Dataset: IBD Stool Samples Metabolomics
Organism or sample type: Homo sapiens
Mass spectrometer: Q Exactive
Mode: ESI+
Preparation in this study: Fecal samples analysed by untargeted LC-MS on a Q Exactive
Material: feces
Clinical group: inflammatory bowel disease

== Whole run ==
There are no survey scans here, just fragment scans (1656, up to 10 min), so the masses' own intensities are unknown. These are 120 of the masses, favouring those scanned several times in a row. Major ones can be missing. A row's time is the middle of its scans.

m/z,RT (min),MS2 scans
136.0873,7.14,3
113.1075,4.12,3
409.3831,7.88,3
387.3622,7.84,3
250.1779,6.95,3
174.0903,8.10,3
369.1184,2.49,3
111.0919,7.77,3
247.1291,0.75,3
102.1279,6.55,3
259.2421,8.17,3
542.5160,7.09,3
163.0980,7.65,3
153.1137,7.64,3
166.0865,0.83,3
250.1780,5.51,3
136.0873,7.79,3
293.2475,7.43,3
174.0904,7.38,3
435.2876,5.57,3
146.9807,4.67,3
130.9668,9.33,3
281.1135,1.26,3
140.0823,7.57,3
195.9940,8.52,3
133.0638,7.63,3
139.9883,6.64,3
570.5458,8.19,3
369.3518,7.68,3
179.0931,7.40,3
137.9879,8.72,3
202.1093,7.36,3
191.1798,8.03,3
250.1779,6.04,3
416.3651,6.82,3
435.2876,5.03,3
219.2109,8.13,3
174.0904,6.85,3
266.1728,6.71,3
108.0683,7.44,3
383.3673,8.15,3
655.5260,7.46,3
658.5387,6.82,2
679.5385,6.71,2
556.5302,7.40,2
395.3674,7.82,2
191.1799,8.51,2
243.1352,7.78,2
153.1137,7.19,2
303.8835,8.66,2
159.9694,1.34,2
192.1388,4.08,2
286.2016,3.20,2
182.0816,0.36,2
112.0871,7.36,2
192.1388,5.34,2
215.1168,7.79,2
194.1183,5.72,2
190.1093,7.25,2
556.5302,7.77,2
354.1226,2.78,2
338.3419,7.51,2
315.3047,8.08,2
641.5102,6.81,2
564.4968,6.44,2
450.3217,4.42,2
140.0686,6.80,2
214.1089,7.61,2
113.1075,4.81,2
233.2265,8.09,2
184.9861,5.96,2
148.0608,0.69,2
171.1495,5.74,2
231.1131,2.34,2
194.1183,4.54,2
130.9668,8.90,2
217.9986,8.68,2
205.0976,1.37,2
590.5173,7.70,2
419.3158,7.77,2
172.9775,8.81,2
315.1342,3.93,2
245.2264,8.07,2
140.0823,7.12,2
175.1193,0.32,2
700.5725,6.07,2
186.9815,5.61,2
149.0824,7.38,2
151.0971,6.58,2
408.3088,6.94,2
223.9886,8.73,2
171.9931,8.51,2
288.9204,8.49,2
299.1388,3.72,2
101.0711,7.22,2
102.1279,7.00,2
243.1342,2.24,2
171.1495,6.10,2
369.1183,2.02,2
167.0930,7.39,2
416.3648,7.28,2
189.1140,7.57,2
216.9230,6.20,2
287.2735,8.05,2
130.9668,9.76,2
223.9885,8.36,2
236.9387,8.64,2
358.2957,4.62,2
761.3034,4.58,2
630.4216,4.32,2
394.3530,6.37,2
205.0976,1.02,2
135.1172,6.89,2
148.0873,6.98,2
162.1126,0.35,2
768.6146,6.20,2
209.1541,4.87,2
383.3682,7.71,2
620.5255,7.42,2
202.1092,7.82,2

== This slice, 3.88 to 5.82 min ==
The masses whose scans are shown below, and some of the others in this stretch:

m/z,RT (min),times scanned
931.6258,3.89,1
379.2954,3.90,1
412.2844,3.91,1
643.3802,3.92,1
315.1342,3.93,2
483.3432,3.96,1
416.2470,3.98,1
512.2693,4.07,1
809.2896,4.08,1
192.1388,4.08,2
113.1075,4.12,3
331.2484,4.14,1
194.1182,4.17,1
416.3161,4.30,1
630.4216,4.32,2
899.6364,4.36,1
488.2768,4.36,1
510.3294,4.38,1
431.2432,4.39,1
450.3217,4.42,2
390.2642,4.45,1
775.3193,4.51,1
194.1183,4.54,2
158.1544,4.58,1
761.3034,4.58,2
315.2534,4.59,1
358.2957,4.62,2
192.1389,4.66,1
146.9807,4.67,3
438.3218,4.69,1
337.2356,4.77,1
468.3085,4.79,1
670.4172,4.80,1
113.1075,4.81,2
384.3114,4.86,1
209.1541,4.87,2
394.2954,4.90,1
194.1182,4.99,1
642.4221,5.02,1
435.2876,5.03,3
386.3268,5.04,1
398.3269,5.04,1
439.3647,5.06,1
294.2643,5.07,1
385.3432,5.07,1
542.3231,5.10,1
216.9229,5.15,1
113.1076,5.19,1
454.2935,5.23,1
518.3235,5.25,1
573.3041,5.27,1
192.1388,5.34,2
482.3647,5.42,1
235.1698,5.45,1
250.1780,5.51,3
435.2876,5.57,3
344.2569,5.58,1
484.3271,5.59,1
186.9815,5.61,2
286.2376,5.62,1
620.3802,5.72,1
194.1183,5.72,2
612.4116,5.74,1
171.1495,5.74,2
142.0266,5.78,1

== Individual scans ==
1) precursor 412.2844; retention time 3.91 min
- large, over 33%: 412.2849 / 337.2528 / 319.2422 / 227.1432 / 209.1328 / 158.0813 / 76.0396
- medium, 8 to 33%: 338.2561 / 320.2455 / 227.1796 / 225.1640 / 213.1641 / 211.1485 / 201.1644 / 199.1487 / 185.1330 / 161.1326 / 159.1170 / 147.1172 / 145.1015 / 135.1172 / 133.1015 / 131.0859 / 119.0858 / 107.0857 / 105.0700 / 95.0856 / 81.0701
Ion C26H38NO3+, likely [M+H-2H2O]+ of C26H41NO5; structure open. (p = 0.90). Class: Steroids and steroid derivatives.
Assigned peaks:
- 76.0396 C2H6NO2+
- 81.0701 C6H9+
- 95.0856 C7H11+
- 105.0700 C8H9+
- 107.0857 C8H11+
- 119.0858 C9H11+
- 131.0859 C10H11+
- 133.1015 C10H13+
- 135.1172 C10H15+
- 145.1015 C11H13+
- 147.1172 C11H15+
- 158.0813 C7H12NO3+
- 159.1170 C12H15+
- 161.1326 C12H17+
- 185.1330 C14H17+
- 199.1487 C15H19+
- 201.1644 C15H21+
- 209.1328 C16H17+
- 211.1485 C16H19+
- 213.1641 C16H21+
- 225.1640 C17H21+
- 227.1432 C16H19O+
- 227.1796 C17H23+
- 319.2422 C24H31+ (loss of C2H7NO3)
- 337.2528 C24H33O+ (loss of C2H5NO2)
- 412.2849 C26H38NO3+ (precursor)

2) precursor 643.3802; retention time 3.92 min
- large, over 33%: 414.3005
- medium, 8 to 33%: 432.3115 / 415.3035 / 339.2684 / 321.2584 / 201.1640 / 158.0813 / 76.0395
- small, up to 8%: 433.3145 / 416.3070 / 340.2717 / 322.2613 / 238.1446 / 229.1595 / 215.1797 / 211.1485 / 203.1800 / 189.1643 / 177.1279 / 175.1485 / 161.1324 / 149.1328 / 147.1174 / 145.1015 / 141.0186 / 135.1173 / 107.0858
Ion C32H55N2O11+, likely [M+NH4]+ of C32H51NO11; structure open. (p = 0.93). Class: Steroids and steroid derivatives.
Assigned peaks:
- 76.0395 C2H6NO2+
- 107.0858 C8H11+
- 135.1173 C10H15+
- 141.0186 C6H5O4+
- 147.1174 C11H15+
- 158.0813 C7H12NO3+
- 161.1324 C12H17+
- 175.1485 C13H19+
- 177.1279 C12H17O+
- 189.1643 C14H21+
- 201.1640 C15H21+
- 215.1797 C16H23+
- 238.1446 C13H20NO3+
- 321.2584 C24H33+
- 339.2684 C24H35O+
- 414.3005 C26H40NO3+
- 432.3115 C26H42NO4+

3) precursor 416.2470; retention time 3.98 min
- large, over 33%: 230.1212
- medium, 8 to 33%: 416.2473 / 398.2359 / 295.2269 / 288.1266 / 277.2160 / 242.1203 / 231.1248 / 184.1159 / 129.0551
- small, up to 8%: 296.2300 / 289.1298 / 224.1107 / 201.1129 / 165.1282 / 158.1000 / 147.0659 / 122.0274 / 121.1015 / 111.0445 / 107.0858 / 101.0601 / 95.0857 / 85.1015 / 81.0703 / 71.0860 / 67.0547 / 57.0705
C21H38NO5S+ fits the precursor's mass; [M+H]+ of C21H37NO5S. Structure not assigned.
Assigned peaks:
- 57.0705 C4H9+
- 71.0860 C5H11+
- 81.0703 C6H9+
- 85.1015 C6H13+
- 95.0857 C7H11+
- 111.0445 C6H7O2+
- 122.0274 C3H8NO2S+
- 129.0551 C6H9O3+
- 147.0659 C6H11O4+
- 158.1000 C8H16NS+
- 165.1282 C11H17O+
- 184.1159 C10H18NS+
- 201.1129 C10H17O4+
- 230.1212 C11H20NO2S+
- 277.2160 C18H29O2+
- 288.1266 C13H22NO4S+
- 295.2269 C18H31O3+
- 398.2359 C21H36NO4S+ (loss of H2O)
- 416.2473 C21H38NO5S+ (precursor)

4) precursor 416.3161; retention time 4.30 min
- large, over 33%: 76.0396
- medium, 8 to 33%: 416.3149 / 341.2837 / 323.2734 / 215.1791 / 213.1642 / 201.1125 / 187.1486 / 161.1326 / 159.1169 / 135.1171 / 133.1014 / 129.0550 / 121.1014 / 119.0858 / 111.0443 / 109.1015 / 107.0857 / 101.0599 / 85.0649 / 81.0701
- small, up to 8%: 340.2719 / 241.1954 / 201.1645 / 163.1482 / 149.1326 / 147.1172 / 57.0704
Ion formula C26H42NO3+; adduct and structure open. (p = 1.00).
Assigned peaks:
- 57.0704 C4H9+
- 76.0396 C2H6NO2+
- 81.0701 C6H9+
- 85.0649 C5H9O+
- 101.0599 C5H9O2+
- 107.0857 C8H11+
- 109.1015 C8H13+
- 111.0443 C6H7O2+
- 119.0858 C9H11+
- 121.1014 C9H13+
- 129.0550 C6H9O3+
- 133.1014 C10H13+
- 135.1171 C10H15+
- 147.1172 C11H15+
- 149.1326 C11H17+
- 159.1169 C12H15+
- 161.1326 C12H17+
- 163.1482 C12H19+
- 187.1486 C14H19+
- 201.1645 C15H21+
- 213.1642 C16H21+
- 215.1791 C16H23+
- 241.1954 C18H25+
- 323.2734 C24H35+ (loss of C2H7NO3)
- 341.2837 C24H37O+ (loss of C2H5NO2)
- 416.3149 C26H42NO3+ (precursor)

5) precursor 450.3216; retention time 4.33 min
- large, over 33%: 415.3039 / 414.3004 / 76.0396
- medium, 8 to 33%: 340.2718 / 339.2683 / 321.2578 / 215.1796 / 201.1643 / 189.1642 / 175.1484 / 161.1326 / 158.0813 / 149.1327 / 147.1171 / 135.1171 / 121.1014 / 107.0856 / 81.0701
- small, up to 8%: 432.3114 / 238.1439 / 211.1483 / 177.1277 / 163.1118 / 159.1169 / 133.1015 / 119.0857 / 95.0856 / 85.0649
[M+H]+, C26H43NO5, CC(CCC(=O)NCC(=O)O)C1CCC2C3C(O)CC4CC(O)CCC4(C)C3CCC12C, Glycoursodeoxycholic acid [level 2] Regioisomers cannot be ruled out by MS2. Belongs to Lipids and lipid-like molecules > Steroids and steroid derivatives.
Assigned peaks:
- 76.0396 C2H6NO2+
- 81.0701 C6H9+
- 85.0649 C5H9O+
- 95.0856 C7H11+
- 107.0856 C8H11+
- 119.0857 C9H11+
- 121.1014 C9H13+
- 133.1015 C10H13+
- 135.1171 C10H15+
- 147.1171 C11H15+
- 149.1327 C11H17+
- 158.0813 C7H12NO3+
- 159.1169 C12H15+
- 161.1326 C12H17+
- 163.1118 C11H15O+
- 175.1484 C13H19+
- 177.1277 C12H17O+
- 189.1642 C14H21+
- 201.1643 C15H21+
- 211.1483 C16H19+
- 215.1796 C16H23+
- 238.1439 C13H20NO3+
- 321.2578 C24H33+
- 339.2683 C24H35O+
- 414.3004 C26H40NO3+ (loss of 2 H2O)
- 432.3114 C26H42NO4+ (loss of H2O)

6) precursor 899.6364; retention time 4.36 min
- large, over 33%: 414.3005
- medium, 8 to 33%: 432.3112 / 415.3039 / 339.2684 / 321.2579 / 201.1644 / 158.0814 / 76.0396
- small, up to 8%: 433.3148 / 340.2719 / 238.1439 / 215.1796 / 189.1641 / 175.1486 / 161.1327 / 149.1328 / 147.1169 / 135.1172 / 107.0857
Elutes with scan 5, and together they fit one molecule, C26H43NO5, as [M+H]+ there and [2M+H]+ here. That would make the ion C52H87N2O10+.
Assigned peaks:
- 76.0396 C2H6NO2+
- 149.1328 C11H17+
- 158.0814 C7H12NO3+
- 161.1327 C12H17+
- 175.1486 C13H19+
- 189.1641 C14H21+
- 201.1644 C15H21+
- 215.1796 C16H23+
- 321.2579 C24H33+
- 339.2684 C24H35O+
- 414.3005 C26H40NO3+
- 432.3112 C26H42NO4+

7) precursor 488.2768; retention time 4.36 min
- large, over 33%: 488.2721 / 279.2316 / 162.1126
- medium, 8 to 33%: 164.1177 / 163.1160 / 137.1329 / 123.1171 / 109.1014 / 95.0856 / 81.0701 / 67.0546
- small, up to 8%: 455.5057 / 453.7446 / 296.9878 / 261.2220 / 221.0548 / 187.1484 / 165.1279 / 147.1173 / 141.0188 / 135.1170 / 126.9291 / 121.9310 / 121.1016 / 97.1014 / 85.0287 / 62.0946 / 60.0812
Comes out with scan 5, and the two masses fit one molecule, C26H43NO5, as [M+H]+ there and [M+K]+ here. Going by this scan only: By mass alone: 162.1126 C7H16NO3+, 147.1173 C11H15+, 137.1329 C10H17+, 123.1171 C9H15+, 109.1014 C8H13+, 95.0856 C7H11+, 85.0287 C4H5O2+, 81.0701 C6H9+, 67.0546 C5H7+. Formula candidates: C22H44NNaO7P+, score 0.16. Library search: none.

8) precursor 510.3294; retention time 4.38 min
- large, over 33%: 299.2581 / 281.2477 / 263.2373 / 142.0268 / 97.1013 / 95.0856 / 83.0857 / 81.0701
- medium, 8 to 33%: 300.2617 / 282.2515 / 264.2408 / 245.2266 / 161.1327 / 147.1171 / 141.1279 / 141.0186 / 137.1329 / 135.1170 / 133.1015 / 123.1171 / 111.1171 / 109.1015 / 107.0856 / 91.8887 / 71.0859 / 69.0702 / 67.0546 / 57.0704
Ion C24H48NO10+, likely [M+NH4]+ of C24H44O10; structure open. (p = 0.91).
Assigned peaks:
- 57.0704 C4H9+
- 67.0546 C5H7+
- 69.0702 C5H9+
- 71.0859 C5H11+
- 81.0701 C6H9+
- 83.0857 C6H11+
- 95.0856 C7H11+
- 97.1013 C7H13+
- 107.0856 C8H11+
- 109.1015 C8H13+
- 111.1171 C8H15+
- 123.1171 C9H15+
- 133.1015 C10H13+
- 135.1170 C10H15+
- 137.1329 C10H17+
- 141.0186 C6H5O4+
- 141.1279 C9H17O+
- 142.0268 C6H6O4+•
- 147.1171 C11H15+
- 161.1327 C12H17+
- 245.2266 C18H29+
- 263.2373 C18H31O+
- 281.2477 C18H33O2+
- 299.2581 C18H35O3+

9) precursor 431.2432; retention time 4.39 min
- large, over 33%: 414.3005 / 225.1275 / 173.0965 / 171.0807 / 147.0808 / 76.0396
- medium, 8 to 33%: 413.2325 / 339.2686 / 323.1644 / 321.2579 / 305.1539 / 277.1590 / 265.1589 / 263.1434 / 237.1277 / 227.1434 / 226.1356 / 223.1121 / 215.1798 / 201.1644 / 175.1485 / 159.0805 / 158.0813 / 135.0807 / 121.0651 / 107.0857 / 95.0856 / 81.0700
Likely Budesonide, CCCC1OC2CC3C4CCC5=CC(=O)C=CC5(C)C4C(O)CC3(C)C2(C(=O)CO)O1 or a close isomer (C25H34O6, [M+H]+). (p = 0.87). Class: Steroids and steroid derivatives.
Assigned peaks:
- 81.0700 C6H9+
- 95.0856 C7H11+
- 107.0857 C8H11+
- 121.0651 C8H9O+
- 135.0807 C9H11O+
- 147.0808 C10H11O+
- 159.0805 C11H11O+
- 171.0807 C12H11O+
- 173.0965 C12H13O+
- 175.1485 C13H19+
- 201.1644 C15H21+
- 215.1798 C16H23+
- 223.1121 C16H15O+
- 225.1275 C16H17O+
- 226.1356 C16H18O+•
- 227.1434 C16H19O+
- 237.1277 C17H17O+
- 265.1589 C19H21O+
- 413.2325 C25H33O5+ (loss of H2O)
Chance of each structure for C25H34O6 [M+H]+:
- Budesonide, CCCC1OC2CC3C4CCC5=CC(=O)C=CC5(C)C4C(O)CC3(C)C2(C(=O)CO)O1 (30%)
- CCCC1OCC2(O)C(=O)C3(C)CC(O)C4C(CCC5=CC(=O)C=CC54C)C3CC2O1 (11%)
- CCCC1OC2CC3C4CCC5=CC(=O)C=CC5(C)C4C(O)CC3(C)C(=O)C2(CO)O1 (8%)
- CCCC1OC2(CC3C4CCC5=CC(=O)C=CC5(C)C4C(O)CC3(C)C2C(=O)CO)O1 (7%)
- CC12C=CC(=O)C=C1CCC1C2C(O)CC2(C)C1CC1OCCCCOC12C(=O)CO (4%)
- not listed (40%)

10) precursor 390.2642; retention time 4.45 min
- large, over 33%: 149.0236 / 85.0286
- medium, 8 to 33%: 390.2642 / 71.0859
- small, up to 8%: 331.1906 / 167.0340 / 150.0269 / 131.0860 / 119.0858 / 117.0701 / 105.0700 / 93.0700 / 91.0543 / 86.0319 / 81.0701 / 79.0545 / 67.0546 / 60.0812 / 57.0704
Ion formula C23H36NO4+; adduct and structure open. (p = 0.99). Class: Fatty Acyls.
Assigned peaks:
- 57.0704 C4H9+
- 60.0812 C3H10N+
- 67.0546 C5H7+
- 71.0859 C5H11+
- 85.0286 C4H5O2+
- 91.0543 C7H7+
- 117.0701 C9H9+
- 131.0860 C10H11+
- 149.0236 C8H5O3+
- 167.0340 C8H7O4+
- 331.1906 C20H27O4+ (loss of C3H9N)
- 390.2642 C23H36NO4+ (precursor)

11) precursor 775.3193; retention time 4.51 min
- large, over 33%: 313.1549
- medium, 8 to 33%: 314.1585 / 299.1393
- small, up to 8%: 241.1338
Ion formula C40H47N4O12+; adduct and structure open. (p = 0.97). Class: Tetrapyrroles and derivatives.
Assigned peaks:
- 241.1338 C15H17N2O+
- 299.1393 C17H19N2O3+
- 313.1549 C18H21N2O3+

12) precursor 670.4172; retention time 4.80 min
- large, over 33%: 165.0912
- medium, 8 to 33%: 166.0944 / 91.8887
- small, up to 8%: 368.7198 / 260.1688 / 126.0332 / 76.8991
Tentative composition C35H60NO11+. (p = 0.65).
Assigned peaks:
- 165.0912 C10H13O2+

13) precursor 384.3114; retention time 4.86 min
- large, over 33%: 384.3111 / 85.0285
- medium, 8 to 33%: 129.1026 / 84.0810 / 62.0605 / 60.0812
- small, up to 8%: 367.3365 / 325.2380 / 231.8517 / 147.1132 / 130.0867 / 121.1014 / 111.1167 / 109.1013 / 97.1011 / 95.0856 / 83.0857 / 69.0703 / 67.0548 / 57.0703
[M+H]+ of CAR 15:1, C22H41NO4 (rule-based lipid annotation).
Assigned peaks:
- 60.0812 C3H10N+
- 62.0605 C2H8NO+
- 69.0703 C5H9+
- 83.0857 C6H11+
- 84.0810 C5H10N+
- 85.0285 C4H5O2+
- 95.0856 C7H11+
- 97.1011 C7H13+
- 109.1013 C8H13+
- 111.1167 C8H15+
- 121.1014 C9H13+
- 130.0867 C6H12NO2+
- 325.2380 C19H33O4+ (loss of C3H9N)
- 384.3111 C22H42NO4+ (precursor)

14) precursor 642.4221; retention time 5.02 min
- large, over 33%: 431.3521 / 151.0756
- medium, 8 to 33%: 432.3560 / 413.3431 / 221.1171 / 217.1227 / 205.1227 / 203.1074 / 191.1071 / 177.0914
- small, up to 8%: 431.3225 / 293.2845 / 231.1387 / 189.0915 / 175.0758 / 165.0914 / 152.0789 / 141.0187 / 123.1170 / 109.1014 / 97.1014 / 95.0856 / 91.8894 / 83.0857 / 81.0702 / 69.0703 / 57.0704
Ion C34H60NO10+, likely [M+NH4]+ of C34H56O10; structure open. (p = 0.97).
Assigned peaks:
- 69.0703 C5H9+
- 81.0702 C6H9+
- 83.0857 C6H11+
- 97.1014 C7H13+
- 109.1014 C8H13+
- 123.1170 C9H15+
- 141.0187 C6H5O4+
- 151.0756 C9H11O2+
- 165.0914 C10H13O2+
- 175.0758 C11H11O2+
- 177.0914 C11H13O2+
- 191.1071 C12H15O2+
- 203.1074 C13H15O2+
- 205.1227 C13H17O2+
- 217.1227 C14H17O2+
- 221.1171 C13H17O3+
- 231.1387 C15H19O2+
- 413.3431 C28H45O2+
- 431.3521 C28H47O3+

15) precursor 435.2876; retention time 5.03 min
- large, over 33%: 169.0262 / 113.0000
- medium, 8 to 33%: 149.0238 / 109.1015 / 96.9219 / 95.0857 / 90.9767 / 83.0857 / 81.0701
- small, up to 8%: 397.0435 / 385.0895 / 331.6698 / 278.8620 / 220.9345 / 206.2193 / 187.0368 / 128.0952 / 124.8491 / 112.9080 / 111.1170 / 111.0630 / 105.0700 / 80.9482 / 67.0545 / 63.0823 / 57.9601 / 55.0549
Ion C22H44O6P+, likely [M+H]+ of C22H43O6P; structure open. (p = 0.94).
Assigned peaks:
- 55.0549 C4H7+
- 67.0545 C5H7+
- 81.0701 C6H9+
- 83.0857 C6H11+
- 95.0857 C7H11+
- 105.0700 C8H9+
- 109.1015 C8H13+
- 111.1170 C8H15+
- 113.0000 CH6O4P+
- 149.0238 C8H5O3+
- 169.0262 C4H10O5P+
- 187.0368 C4H12O6P+
Chance of each structure for C22H43O6P [M+H]+:
- CCCCCCCCC=CCCCCCCC=COCC(O)COP(=O)(O)OC (in silico) (15%)
- not listed (85%)

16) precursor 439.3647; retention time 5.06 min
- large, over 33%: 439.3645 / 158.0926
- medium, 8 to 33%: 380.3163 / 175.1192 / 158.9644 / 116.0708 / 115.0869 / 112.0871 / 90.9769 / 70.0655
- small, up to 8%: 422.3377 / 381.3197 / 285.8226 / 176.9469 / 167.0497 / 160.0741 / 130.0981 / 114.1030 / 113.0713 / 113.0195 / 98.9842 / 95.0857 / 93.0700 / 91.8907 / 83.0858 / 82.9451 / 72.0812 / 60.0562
Ion C24H47N4O3+, likely [M+H]+ of C24H46N4O3; structure open. (p = 0.95). Class: Carboxylic acids and derivatives.
Assigned peaks:
- 70.0655 C4H8N+
- 72.0812 C4H10N+
- 83.0858 C6H11+
- 93.0700 C7H9+
- 95.0857 C7H11+
- 112.0871 C5H10N3+
- 113.0713 C5H9N2O+
- 114.1030 C5H12N3+
- 115.0869 C5H11N2O+
- 116.0708 C5H10NO2+
- 130.0981 C5H12N3O+
- 158.0926 C6H12N3O2+
- 167.0497 C12H7O+
- 175.1192 C6H15N4O2+
- 380.3163 C23H42NO3+ (loss of CH5N3)
- 422.3377 C24H44N3O3+ (loss of NH3)
- 439.3645 C24H47N4O3+ (precursor)

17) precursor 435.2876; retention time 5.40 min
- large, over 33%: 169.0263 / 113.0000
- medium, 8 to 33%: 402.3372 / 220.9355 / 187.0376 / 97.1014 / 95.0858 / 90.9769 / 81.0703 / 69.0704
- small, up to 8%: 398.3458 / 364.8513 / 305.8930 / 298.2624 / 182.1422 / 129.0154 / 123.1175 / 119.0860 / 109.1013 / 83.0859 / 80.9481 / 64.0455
Ion C22H44O6P+, likely [M+H]+ of C22H43O6P; structure open. (p = 0.94).
Assigned peaks:
- 69.0704 C5H9+
- 81.0703 C6H9+
- 83.0859 C6H11+
- 95.0858 C7H11+
- 97.1014 C7H13+
- 109.1013 C8H13+
- 113.0000 CH6O4P+
- 119.0860 C9H11+
- 123.1175 C9H15+
- 169.0263 C4H10O5P+
- 187.0376 C4H12O6P+
Chance of each structure for C22H43O6P [M+H]+:
- CCCCCCCCC=CCCCCCCC=COCC(O)COP(=O)(O)OC (in silico) (15%)
- not listed (85%)

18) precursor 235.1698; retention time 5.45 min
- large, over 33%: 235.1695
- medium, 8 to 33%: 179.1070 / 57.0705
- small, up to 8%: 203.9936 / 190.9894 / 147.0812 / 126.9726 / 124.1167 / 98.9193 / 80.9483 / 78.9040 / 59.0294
Ion C15H23O2+, likely [M+H]+ of C15H22O2; structure open. (p = 0.95).
Assigned peaks:
- 57.0705 C4H9+
- 147.0812 C10H11O+ (loss of C5H12O)
- 179.1070 C11H15O2+ (loss of C4H8)
- 235.1695 C15H23O2+ (precursor)
Chance of each structure for C15H22O2 [M+H]+:
- 3,5-Ditert-butyl-4-hydroxybenzaldehyde, CC(C)(C)c1cc(C=O)cc(C(C)(C)C)c1O (33%)
- 3,5-Di-tert-butylsalicylaldehyde, CC(C)(C)c1cc(C=O)c(O)c(C(C)(C)C)c1 (7%)
- butan-2-yl 4-tert-butylbenzoate, CCC(C)OC(=O)c1ccc(C(C)(C)C)cc1 (3%)
- not listed (57%)

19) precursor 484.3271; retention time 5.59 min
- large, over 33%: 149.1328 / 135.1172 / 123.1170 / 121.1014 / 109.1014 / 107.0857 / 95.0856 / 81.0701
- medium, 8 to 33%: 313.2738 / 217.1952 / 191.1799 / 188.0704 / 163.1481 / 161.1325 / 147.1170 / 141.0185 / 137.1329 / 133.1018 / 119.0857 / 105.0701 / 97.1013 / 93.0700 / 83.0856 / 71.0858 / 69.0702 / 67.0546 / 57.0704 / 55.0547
Ion C26H46NO7+, likely [M+NH4]+ of C26H42O7; structure open. (p = 0.82).
Assigned peaks:
- 55.0547 C4H7+
- 57.0704 C4H9+
- 67.0546 C5H7+
- 69.0702 C5H9+
- 71.0858 C5H11+
- 81.0701 C6H9+
- 83.0856 C6H11+
- 93.0700 C7H9+
- 95.0856 C7H11+
- 97.1013 C7H13+
- 105.0701 C8H9+
- 107.0857 C8H11+
- 109.1014 C8H13+
- 119.0857 C9H11+
- 121.1014 C9H13+
- 123.1170 C9H15+
- 133.1018 C10H13+
- 135.1172 C10H15+
- 137.1329 C10H17+
- 141.0185 C6H5O4+
- 147.1170 C11H15+
- 149.1328 C11H17+
- 161.1325 C12H17+
- 163.1481 C12H19+
- 188.0704 C11H10NO2+
- 191.1799 C14H23+
- 217.1952 C16H25+
- 313.2738 C19H37O3+

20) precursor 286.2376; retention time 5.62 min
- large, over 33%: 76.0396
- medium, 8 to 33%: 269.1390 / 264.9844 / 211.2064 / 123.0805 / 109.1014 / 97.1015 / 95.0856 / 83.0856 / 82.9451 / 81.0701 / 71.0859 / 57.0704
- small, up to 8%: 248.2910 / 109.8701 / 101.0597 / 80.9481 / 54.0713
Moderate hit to Gly-C14:0, CCCCCCCCCCCCCC(=O)NCC(=O)O; C16H31NO3 as [M+H]+. The formula is firmer than the structure. The spectrum does not place double bonds or branches.
Assigned peaks:
- 57.0704 C4H9+
- 71.0859 C5H11+
- 76.0396 C2H6NO2+
- 81.0701 C6H9+
- 83.0856 C6H11+
- 95.0856 C7H11+
- 97.1015 C7H13+
- 109.1014 C8H13+

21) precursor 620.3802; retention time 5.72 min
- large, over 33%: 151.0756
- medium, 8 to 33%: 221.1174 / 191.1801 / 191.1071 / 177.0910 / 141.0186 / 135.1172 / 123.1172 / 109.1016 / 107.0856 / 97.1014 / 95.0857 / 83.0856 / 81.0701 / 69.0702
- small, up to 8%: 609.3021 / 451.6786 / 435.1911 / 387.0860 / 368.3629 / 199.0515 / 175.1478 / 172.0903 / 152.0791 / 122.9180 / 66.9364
Ion C34H54NO9+, likely [M+NH4]+ of C34H50O9; structure open. (p = 0.94).
Assigned peaks:
- 69.0702 C5H9+
- 81.0701 C6H9+
- 83.0856 C6H11+
- 95.0857 C7H11+
- 97.1014 C7H13+
- 107.0856 C8H11+
- 109.1016 C8H13+
- 123.1172 C9H15+
- 135.1172 C10H15+
- 141.0186 C6H5O4+
- 151.0756 C9H11O2+
- 175.1478 C13H19+
- 177.0910 C11H13O2+
- 191.1071 C12H15O2+
- 191.1801 C14H23+
- 221.1174 C13H17O3+

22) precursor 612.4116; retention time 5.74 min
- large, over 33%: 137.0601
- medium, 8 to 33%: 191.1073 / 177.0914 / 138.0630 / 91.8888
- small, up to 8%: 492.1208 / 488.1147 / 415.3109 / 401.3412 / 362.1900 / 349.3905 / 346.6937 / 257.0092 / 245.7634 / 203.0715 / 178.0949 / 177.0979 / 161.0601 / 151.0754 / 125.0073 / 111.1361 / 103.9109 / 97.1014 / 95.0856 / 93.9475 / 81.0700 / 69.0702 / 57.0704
Ion C33H58NO9+, likely [M+NH4]+ of C33H54O9; structure open. (p = 0.88). Class: Prenol lipids.
Assigned peaks:
- 57.0704 C4H9+
- 69.0702 C5H9+
- 81.0700 C6H9+
- 95.0856 C7H11+
- 97.1014 C7H13+
- 137.0601 C8H9O2+
- 151.0754 C9H11O2+
- 161.0601 C10H9O2+
- 177.0914 C11H13O2+
- 191.1073 C12H15O2+
- 203.0715 C12H11O3+
- 401.3412 C27H45O2+

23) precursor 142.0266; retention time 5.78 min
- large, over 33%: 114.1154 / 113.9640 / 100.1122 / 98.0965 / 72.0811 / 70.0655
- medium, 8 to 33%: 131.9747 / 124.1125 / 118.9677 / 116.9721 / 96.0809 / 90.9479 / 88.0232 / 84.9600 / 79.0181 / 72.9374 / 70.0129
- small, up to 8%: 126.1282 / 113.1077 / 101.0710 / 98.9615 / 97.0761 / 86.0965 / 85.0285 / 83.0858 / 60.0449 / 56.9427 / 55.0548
By mass alone: 79.0181 C5H3O+, 60.0449 C2H6NO+. Formula: undetermined. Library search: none.

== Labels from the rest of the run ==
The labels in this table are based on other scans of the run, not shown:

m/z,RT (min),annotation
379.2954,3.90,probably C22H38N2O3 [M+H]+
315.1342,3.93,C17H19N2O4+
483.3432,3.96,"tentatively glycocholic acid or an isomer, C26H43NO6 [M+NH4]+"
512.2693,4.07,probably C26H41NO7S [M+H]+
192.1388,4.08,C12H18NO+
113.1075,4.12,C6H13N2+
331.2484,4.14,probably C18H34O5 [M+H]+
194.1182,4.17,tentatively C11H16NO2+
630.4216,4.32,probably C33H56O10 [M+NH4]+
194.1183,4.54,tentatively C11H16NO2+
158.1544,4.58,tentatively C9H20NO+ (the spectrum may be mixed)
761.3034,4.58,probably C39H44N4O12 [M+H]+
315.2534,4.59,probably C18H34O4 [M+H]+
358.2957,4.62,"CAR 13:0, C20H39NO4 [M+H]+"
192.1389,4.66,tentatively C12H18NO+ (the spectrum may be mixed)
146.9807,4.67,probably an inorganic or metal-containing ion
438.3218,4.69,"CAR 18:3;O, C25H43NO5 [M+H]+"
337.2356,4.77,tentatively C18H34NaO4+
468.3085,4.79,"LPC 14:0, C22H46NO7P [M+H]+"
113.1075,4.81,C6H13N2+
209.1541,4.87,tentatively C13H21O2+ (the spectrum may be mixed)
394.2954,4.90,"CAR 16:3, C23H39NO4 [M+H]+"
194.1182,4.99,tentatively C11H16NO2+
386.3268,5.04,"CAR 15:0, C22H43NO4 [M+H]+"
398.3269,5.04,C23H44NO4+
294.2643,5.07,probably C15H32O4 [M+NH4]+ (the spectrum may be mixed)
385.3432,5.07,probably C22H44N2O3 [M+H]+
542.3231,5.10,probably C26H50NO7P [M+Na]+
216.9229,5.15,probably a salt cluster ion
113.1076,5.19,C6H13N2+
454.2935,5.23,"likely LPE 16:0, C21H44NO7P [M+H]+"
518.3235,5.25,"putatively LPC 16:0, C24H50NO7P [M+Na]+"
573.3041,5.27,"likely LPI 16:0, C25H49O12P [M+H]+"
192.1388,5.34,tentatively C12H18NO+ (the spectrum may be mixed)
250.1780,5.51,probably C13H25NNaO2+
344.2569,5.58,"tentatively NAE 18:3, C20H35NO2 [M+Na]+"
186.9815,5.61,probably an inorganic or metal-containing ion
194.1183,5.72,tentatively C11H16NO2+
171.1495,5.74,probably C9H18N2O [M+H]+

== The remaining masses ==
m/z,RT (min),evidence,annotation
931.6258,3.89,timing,probably [2M+H]+ of the molecule that gives 483.3432 (tentatively glycocholic acid or an isomer)
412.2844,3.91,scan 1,probably C26H41NO5 [M+H-2H2O]+
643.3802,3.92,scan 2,probably C32H51NO11 [M+NH4]+
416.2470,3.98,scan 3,probably C21H37NO5S [M+H]+
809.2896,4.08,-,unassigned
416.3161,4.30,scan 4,C26H42NO3+
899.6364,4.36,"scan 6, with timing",probably [2M+H]+ of the molecule that gives 450.3217 (putatively Glycoursodeoxycholic acid)
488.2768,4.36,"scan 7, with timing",probably [M+K]+ of the molecule that gives 450.3217 (putatively Glycoursodeoxycholic acid)
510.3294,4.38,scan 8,probably C24H44O10 [M+NH4]+
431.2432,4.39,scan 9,"likely Budesonide or an isomer, C25H34O6 [M+H]+"
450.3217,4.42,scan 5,"putatively Glycoursodeoxycholic acid, C26H43NO5 [M+H]+"
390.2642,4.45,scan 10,C23H36NO4+
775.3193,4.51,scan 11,C40H47N4O12+
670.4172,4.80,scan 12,tentatively C35H60NO11+
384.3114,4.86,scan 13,"CAR 15:1, C22H41NO4 [M+H]+"
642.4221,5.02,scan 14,probably C34H56O10 [M+NH4]+
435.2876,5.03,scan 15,probably C22H43O6P [M+H]+
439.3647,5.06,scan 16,probably C24H46N4O3 [M+H]+
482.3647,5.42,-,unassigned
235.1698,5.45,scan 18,probably C15H22O2 [M+H]+
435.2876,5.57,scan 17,probably C22H43O6P [M+H]+
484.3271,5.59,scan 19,probably C26H42O7 [M+NH4]+
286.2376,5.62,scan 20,"tentatively Gly-C14:0 or an isomer, C16H31NO3 [M+H]+"
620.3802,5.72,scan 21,probably C34H50O9 [M+NH4]+
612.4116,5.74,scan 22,probably C33H54O9 [M+NH4]+
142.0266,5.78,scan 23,unassigned

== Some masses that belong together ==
- At 3.96 min, 2 masses probably come from one molecule, tentatively glycocholic acid or an isomer (C26H43NO6): 483.3432 [M+NH4]+ and 931.6258 [2M+H]+.
- At 4.42 min, 3 masses probably come from one molecule, putatively Glycoursodeoxycholic acid (C26H43NO5): 450.3217 [M+H]+, 488.2768 [M+K]+ and 899.6364 [2M+H]+.